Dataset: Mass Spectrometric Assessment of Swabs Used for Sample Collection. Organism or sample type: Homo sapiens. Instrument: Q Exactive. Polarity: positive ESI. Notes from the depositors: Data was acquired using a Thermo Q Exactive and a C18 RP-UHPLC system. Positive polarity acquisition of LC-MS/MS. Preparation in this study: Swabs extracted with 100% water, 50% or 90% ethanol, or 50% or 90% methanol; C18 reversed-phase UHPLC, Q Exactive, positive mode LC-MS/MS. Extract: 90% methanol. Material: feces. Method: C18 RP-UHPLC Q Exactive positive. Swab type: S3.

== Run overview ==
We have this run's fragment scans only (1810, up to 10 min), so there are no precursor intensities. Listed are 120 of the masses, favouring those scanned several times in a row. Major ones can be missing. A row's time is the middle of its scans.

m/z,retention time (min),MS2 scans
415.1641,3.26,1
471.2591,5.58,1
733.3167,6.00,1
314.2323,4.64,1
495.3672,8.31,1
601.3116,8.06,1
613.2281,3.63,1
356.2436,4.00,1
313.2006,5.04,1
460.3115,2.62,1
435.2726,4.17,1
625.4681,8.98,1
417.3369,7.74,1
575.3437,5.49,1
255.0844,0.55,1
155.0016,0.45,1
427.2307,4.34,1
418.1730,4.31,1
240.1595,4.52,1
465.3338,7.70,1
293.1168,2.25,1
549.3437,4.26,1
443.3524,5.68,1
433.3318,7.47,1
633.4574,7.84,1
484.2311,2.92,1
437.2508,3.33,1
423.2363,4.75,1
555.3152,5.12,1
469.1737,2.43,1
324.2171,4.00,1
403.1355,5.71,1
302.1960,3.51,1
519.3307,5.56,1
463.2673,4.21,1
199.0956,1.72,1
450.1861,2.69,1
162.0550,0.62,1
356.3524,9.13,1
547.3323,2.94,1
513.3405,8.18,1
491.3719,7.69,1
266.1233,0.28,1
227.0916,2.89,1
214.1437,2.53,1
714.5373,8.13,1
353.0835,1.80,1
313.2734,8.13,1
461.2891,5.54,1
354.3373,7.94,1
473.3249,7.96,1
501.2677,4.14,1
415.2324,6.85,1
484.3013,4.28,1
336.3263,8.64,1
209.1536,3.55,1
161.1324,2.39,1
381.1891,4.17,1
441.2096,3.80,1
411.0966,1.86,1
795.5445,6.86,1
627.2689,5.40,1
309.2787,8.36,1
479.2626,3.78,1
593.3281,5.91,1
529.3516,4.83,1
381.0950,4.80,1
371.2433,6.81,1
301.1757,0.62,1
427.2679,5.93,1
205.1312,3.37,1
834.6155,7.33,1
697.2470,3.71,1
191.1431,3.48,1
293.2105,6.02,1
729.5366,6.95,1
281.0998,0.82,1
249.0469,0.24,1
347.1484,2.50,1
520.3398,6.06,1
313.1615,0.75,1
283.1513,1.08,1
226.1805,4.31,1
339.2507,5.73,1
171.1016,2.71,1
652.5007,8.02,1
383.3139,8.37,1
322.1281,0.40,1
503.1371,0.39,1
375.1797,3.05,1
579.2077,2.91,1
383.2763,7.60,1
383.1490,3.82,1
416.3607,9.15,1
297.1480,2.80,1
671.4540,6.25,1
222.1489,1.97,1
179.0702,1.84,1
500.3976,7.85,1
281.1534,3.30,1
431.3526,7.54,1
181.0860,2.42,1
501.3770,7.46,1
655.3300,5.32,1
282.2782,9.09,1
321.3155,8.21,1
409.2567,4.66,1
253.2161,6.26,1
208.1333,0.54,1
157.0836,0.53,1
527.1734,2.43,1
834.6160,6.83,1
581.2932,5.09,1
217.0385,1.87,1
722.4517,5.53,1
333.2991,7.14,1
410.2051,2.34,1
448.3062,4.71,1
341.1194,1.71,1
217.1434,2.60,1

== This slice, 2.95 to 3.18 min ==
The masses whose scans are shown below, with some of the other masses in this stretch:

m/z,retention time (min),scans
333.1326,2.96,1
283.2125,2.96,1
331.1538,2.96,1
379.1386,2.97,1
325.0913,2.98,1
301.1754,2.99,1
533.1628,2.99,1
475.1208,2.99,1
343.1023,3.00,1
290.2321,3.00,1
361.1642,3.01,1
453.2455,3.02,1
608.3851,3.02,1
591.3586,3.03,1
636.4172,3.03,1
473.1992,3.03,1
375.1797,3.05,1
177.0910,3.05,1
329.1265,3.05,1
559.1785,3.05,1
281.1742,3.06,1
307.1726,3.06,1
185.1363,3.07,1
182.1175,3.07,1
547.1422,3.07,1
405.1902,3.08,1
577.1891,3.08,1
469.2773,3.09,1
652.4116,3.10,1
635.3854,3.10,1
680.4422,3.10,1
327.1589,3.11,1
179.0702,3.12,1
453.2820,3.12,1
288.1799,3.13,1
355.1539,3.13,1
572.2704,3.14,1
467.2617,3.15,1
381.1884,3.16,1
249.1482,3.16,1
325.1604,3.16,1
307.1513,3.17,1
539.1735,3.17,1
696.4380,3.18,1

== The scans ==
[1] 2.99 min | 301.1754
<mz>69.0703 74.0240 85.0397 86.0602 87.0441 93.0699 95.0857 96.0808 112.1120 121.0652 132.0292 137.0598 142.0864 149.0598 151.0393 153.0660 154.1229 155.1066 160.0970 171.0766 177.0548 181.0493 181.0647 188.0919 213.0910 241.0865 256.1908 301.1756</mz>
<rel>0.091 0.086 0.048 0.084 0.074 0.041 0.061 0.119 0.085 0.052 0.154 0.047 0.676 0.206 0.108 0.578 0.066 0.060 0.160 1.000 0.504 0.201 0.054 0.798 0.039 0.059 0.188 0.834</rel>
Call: Best ion formula, uncertain: C14H25N2O5+. (p = 0.57)

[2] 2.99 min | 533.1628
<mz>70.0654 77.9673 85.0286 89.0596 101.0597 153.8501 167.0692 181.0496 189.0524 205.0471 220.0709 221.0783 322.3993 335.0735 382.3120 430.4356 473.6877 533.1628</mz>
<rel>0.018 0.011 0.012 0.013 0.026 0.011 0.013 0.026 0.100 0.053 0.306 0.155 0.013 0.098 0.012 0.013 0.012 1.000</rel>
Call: Peaks explained: 335.0735 C14H16NaO8+, 221.0783 C10H14NaO4+, 205.0471 C9H10NaO4+, 189.0524 C9H10NaO3+. Likely formula C24H30O12 ([M+Na]+, ion C24H30NaO12+). (p = 0.87)

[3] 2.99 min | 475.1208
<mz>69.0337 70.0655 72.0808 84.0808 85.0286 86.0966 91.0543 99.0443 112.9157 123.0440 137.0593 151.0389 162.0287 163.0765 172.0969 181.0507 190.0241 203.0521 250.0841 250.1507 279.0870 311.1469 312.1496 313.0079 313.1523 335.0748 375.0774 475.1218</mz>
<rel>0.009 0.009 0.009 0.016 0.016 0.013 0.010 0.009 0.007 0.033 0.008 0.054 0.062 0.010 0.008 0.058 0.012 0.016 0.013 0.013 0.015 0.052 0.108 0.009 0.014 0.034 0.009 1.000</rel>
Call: Low-mass fragments fit 123.0440 C7H7O2+, 91.0543 C7H7+, 86.0966 C5H12N+, 85.0286 C4H5O2+, 84.0808 C5H10N+.

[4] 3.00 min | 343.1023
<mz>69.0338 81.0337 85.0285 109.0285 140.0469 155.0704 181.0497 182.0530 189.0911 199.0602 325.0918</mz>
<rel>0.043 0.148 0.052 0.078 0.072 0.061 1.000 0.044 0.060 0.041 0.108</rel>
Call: Losses from the precursor: H2O to 325.0918, C6H10O5 to 181.0497. Tentatively COc1cc(C(=O)OCC2OC(O)C(O)C(O)C2O)cc(OC)c1O or a related isomer (C15H20O10, [M+H-H2O]+). (p = 0.52). Likely class: Tannins.
Possible structures for C15H20O10 [M+H-H2O]+ (probability): 0.41 COc1cc(C(=O)OCC2OC(O)C(O)C(O)C2O)cc(OC)c1O; 0.05 Benzoic acid + 1O, 2MeO, O-Hex, COc1cc(C(=O)OC2OC(CO)C(O)C(O)C2O)cc(OC)c1O; 0.54 something else

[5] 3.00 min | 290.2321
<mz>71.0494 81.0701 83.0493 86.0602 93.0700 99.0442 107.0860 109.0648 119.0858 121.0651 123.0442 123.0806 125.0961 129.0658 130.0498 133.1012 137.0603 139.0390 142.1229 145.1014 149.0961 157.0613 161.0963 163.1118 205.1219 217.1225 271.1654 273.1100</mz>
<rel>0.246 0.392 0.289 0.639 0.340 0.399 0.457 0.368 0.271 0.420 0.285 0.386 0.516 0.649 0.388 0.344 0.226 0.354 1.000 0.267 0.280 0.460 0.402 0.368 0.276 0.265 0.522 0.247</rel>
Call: Best ion formula, uncertain: C15H32NO4+. This scan alone may not settle the call. (p = 0.75)

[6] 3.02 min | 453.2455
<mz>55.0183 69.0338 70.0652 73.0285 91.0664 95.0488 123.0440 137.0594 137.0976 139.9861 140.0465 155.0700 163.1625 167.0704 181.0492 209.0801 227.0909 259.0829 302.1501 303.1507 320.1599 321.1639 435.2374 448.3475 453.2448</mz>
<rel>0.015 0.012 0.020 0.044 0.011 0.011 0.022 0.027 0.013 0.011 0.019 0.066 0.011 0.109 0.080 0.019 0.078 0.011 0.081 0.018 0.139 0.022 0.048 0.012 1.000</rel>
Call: Low-mass fragments fit 123.0440 C7H7O2+, 73.0285 C3H5O2+, 70.0652 C4H8N+, 69.0338 C4H5O+, 55.0183 C3H3O+.

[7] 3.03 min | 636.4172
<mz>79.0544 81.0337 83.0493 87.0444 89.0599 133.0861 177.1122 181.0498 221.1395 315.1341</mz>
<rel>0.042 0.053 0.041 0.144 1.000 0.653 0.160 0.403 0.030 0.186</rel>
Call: Best ion formula, uncertain: C28H62NO14+. (p = 0.54).
Possible structures for C28H58O14 [M+NH4]+ (probability): 0.14 OCCOCCOCCOCCOCCOCCOCCCCOCCOCCOCCOCCOCCOCCO (in silico); 0.86 something else

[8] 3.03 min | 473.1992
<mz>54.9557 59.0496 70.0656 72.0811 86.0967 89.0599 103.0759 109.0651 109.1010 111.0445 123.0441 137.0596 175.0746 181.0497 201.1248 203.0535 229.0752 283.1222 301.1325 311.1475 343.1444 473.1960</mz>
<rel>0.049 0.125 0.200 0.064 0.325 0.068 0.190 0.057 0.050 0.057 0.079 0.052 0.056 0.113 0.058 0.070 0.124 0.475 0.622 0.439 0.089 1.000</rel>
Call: Losses from the precursor: C6H10O5 to 311.1475. Low-mass fragments fit 123.0441 C7H7O2+, 103.0759 C5H11O2+, 86.0967 C5H12N+, 70.0656 C4H8N+, 59.0496 C3H7O+. Often a marker: 86.0967 (leucine or isoleucine immonium), 70.0656 (proline immonium); isomers are possible.

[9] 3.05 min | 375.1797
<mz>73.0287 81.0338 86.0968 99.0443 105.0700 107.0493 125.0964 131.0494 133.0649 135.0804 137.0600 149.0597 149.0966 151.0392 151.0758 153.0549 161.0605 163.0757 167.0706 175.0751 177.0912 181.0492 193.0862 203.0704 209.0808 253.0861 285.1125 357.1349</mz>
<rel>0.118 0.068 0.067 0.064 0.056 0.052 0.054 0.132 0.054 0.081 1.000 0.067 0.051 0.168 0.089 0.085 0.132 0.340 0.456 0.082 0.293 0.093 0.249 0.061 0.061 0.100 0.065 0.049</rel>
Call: The ion is C21H27O6+. (p = 1.00).
Possible structures (probability): 0.18 COc1cc(CC(CO)C(CO)Cc2cc(OC)c(O)c(OC)c2)ccc1O as [M+H-H2O]+; 0.04 COc1cc(CC2COCC2Cc2cc(OC)c(O)c(OC)c2)ccc1O as [M+H]+ (in silico); 0.78 something else

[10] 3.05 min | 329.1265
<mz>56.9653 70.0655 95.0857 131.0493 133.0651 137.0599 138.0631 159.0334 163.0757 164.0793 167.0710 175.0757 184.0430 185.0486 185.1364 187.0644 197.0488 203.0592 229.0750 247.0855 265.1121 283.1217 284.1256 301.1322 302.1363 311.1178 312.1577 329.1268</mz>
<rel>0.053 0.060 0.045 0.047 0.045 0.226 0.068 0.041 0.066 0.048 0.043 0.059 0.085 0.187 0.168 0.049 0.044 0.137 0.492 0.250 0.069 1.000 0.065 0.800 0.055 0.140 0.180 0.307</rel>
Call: Likely metal adduct ion. (p = 0.79)

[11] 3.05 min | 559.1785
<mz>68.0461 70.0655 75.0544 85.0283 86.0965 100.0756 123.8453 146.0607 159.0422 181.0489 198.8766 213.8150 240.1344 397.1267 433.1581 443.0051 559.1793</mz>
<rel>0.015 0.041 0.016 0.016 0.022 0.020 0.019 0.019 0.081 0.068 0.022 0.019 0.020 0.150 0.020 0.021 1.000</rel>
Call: Losses from the precursor: C6H10O5 to 397.1267. Low-mass fragments fit 100.0756 C5H10NO+, 86.0965 C5H12N+, 85.0283 C4H5O2+, 70.0655 C4H8N+. Often a marker: 70.0655 (proline immonium); isomers are possible.

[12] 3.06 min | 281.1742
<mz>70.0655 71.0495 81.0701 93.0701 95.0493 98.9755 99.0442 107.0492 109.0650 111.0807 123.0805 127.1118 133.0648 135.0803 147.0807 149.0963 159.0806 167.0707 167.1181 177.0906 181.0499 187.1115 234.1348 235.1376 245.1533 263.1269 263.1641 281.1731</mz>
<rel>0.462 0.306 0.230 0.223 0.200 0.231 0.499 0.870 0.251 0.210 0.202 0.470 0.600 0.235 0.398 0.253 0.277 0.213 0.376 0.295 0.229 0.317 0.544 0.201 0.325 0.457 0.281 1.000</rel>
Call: Losses from the precursor: H2O to 263.1641, 2 H2O to 245.1533. Low-mass fragments fit 127.1118 C8H15O+, 107.0492 C7H7O+, 99.0442 C5H7O2+, 71.0495 C4H7O+, 70.0655 C4H8N+. Often a marker: 70.0655 (proline immonium); isomers are possible.

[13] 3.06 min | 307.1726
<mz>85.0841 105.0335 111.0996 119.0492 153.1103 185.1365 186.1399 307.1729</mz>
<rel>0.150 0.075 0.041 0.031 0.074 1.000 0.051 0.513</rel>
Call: Formula candidates: C18H27O2S+, score 0.63.

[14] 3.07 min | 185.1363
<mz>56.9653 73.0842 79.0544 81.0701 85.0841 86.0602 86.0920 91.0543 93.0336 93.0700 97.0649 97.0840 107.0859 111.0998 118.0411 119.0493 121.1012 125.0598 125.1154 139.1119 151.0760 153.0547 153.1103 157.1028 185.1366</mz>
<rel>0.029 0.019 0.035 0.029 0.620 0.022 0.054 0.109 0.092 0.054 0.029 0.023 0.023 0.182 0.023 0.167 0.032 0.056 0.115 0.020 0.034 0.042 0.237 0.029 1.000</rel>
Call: Losses from the precursor: CH4O to 153.1103, C2H4O2 to 125.1154.

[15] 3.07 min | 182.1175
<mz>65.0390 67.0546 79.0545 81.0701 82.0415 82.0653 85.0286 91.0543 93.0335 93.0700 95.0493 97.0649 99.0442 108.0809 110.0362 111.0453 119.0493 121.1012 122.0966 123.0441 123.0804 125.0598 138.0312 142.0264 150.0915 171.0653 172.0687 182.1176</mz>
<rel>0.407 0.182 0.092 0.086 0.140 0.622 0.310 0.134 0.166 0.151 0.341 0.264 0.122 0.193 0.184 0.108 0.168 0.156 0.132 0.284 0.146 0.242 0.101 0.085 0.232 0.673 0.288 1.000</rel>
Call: Losses from the precursor: CH4O to 150.0915, C3H9N to 123.0441, C2H4O2 to 122.0966, C3H9NO2 to 91.0543. The ion is C10H16NO2+. (p = 0.99)

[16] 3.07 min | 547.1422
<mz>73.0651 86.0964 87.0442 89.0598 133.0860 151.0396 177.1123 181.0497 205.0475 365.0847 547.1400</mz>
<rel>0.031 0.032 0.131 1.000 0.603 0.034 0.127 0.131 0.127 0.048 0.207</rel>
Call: Fragments: 365.0847 C15H18NaO9+, 205.0475 C9H10NaO4+, 181.0497 C9H9O4+, 177.1123 C8H17O4+, 89.0598 C4H9O2+, 87.0442 C4H7O2+. Likely formula C24H28O13 ([M+Na]+, ion C24H28NaO13+). (p = 0.95)

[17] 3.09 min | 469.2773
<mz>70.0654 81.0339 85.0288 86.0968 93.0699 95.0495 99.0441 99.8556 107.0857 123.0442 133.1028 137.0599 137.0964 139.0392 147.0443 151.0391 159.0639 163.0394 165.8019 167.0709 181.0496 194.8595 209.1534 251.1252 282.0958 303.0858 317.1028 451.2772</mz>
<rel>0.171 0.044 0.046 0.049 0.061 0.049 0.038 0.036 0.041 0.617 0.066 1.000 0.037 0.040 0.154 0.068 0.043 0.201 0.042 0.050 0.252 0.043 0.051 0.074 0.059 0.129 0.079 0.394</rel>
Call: Low-mass fragments fit 167.0709 C9H11O3+, 123.0442 C7H7O2+, 93.0699 C7H9+, 70.0654 C4H8N+. Often a marker: 70.0654 (proline immonium); isomers are possible.

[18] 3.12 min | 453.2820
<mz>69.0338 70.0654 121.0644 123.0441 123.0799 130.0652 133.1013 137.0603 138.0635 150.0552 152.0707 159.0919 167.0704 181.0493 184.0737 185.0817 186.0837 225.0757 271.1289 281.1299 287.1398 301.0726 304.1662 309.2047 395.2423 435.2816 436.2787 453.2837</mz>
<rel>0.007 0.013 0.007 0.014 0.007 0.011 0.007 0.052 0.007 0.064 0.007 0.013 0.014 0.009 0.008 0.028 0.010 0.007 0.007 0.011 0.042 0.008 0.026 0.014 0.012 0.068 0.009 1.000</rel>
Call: Low-mass fragments fit 159.0919 C10H11N2+, 137.0603 C8H9O2+, 130.0652 C9H8N+, 123.0441 C7H7O2+, 70.0654 C4H8N+. Often a marker: 159.0919 (tryptophan immonium), 130.0652 (indole methylene), 70.0654 (proline immonium); isomers are possible.

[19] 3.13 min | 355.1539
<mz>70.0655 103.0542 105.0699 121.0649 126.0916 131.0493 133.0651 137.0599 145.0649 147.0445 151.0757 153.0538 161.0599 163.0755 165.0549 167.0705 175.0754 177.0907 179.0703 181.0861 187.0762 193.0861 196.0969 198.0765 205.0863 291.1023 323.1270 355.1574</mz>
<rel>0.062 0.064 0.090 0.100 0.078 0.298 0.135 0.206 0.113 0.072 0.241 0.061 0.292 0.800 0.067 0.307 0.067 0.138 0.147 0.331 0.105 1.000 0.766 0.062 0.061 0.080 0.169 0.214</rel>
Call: Fragments: 193.0861 C11H13O3+, 163.0755 C10H11O2+. The ion is C21H23O5+. (p = 0.98)

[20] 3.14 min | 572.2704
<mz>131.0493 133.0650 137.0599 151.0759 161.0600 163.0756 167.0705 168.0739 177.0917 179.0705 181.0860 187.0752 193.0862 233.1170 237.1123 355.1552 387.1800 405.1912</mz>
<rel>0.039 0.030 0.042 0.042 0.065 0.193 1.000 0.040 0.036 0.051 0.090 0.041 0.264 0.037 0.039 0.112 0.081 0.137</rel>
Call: Tentatively Ssioriside, COc1cc(CC(CO)C(COC2OCC(O)C(O)C2O)Cc2cc(OC)c(O)c(OC)c2)cc(OC)c1O or a related isomer (C27H38O12, [M+NH4]+). (p = 0.69) Likely class: Lignan glycosides.

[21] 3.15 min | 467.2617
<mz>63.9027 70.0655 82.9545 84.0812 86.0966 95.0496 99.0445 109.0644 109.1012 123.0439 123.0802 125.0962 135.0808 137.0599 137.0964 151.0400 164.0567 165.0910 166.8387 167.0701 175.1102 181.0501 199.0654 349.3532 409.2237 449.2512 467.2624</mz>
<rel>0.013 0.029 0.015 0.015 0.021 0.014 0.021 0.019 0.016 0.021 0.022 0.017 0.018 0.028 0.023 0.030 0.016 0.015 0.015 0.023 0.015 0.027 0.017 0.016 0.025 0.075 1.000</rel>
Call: Losses from the precursor: H2O to 449.2512. Low-mass fragments fit 137.0964 C9H13O+, 123.0439 C7H7O2+, 99.0445 C5H7O2+, 86.0966 C5H12N+, 70.0655 C4H8N+. Often a marker: 86.0966 (leucine or isoleucine immonium), 70.0655 (proline immonium); isomers are possible.

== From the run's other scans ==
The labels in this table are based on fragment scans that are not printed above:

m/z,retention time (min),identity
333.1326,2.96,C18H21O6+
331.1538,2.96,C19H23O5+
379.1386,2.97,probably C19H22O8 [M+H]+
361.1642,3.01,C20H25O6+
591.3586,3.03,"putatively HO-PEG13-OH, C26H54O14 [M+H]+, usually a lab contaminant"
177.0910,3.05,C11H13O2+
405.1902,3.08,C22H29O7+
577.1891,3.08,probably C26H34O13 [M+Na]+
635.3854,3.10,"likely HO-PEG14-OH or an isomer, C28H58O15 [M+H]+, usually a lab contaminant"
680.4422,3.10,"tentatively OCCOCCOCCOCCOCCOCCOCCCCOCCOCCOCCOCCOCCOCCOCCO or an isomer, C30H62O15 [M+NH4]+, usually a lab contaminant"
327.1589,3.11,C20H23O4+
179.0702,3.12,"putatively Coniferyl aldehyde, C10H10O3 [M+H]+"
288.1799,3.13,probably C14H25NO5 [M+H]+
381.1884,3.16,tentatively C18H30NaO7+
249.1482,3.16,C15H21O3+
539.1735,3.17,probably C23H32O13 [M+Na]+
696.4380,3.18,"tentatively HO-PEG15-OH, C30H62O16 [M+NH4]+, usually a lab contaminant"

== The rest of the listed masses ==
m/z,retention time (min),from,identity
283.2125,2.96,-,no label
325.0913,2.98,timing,probably [M+H-2H2O]+ of the molecule that gives 343.1023 (tentatively COc1cc(C(=O)OCC2OC(O)C(O)C(O)C2O)cc(OC)c1O or an isomer)
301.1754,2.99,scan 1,tentatively C14H25N2O5+
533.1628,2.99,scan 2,probably C24H30O12 [M+Na]+
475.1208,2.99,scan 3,no label
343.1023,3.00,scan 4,"tentatively COc1cc(C(=O)OCC2OC(O)C(O)C(O)C2O)cc(OC)c1O or an isomer, C15H20O10 [M+H-H2O]+"
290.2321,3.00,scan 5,tentatively C15H32NO4+
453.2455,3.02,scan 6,no label
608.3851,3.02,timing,"probably [M+NH4]+ of the molecule that gives 591.3586 (putatively HO-PEG13-OH), usually a lab contaminant"
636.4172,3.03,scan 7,"tentatively C28H62NO14+, in a PEG-type series, so probably a contaminant"
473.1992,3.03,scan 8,no label
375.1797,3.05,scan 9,C21H27O6+
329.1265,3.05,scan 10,probably a metal adduct ion
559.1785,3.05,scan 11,no label
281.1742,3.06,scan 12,no label
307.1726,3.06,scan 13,no label
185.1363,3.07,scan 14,no label
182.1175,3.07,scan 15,C10H16NO2+
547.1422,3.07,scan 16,probably C24H28O13 [M+Na]+
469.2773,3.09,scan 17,no label
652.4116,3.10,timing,"probably [M+NH4]+ of the molecule that gives 635.3854 (likely HO-PEG14-OH or an isomer), usually a lab contaminant"
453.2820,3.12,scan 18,no label
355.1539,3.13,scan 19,C21H23O5+
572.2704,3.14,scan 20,"tentatively Ssioriside or an isomer, C27H38O12 [M+NH4]+"
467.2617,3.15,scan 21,no label
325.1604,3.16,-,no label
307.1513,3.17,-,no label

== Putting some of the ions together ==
- At 3.00 min, 2 masses probably come from one molecule, tentatively COc1cc(C(=O)OCC2OC(O)C(O)C(O)C2O)cc(OC)c1O or an isomer (C15H20O10): 343.1023 [M+H-H2O]+ and 325.0913 [M+H-2H2O]+.
- At 3.03 min, 2 masses probably come from one molecule, putatively HO-PEG13-OH (C26H54O14), usually a lab contaminant: 591.3586 [M+H]+ and 608.3851 [M+NH4]+.
- At 3.10 min, 2 masses probably come from one molecule, likely HO-PEG14-OH or an isomer (C28H58O15), usually a lab contaminant: 635.3854 [M+H]+ and 652.4116 [M+NH4]+.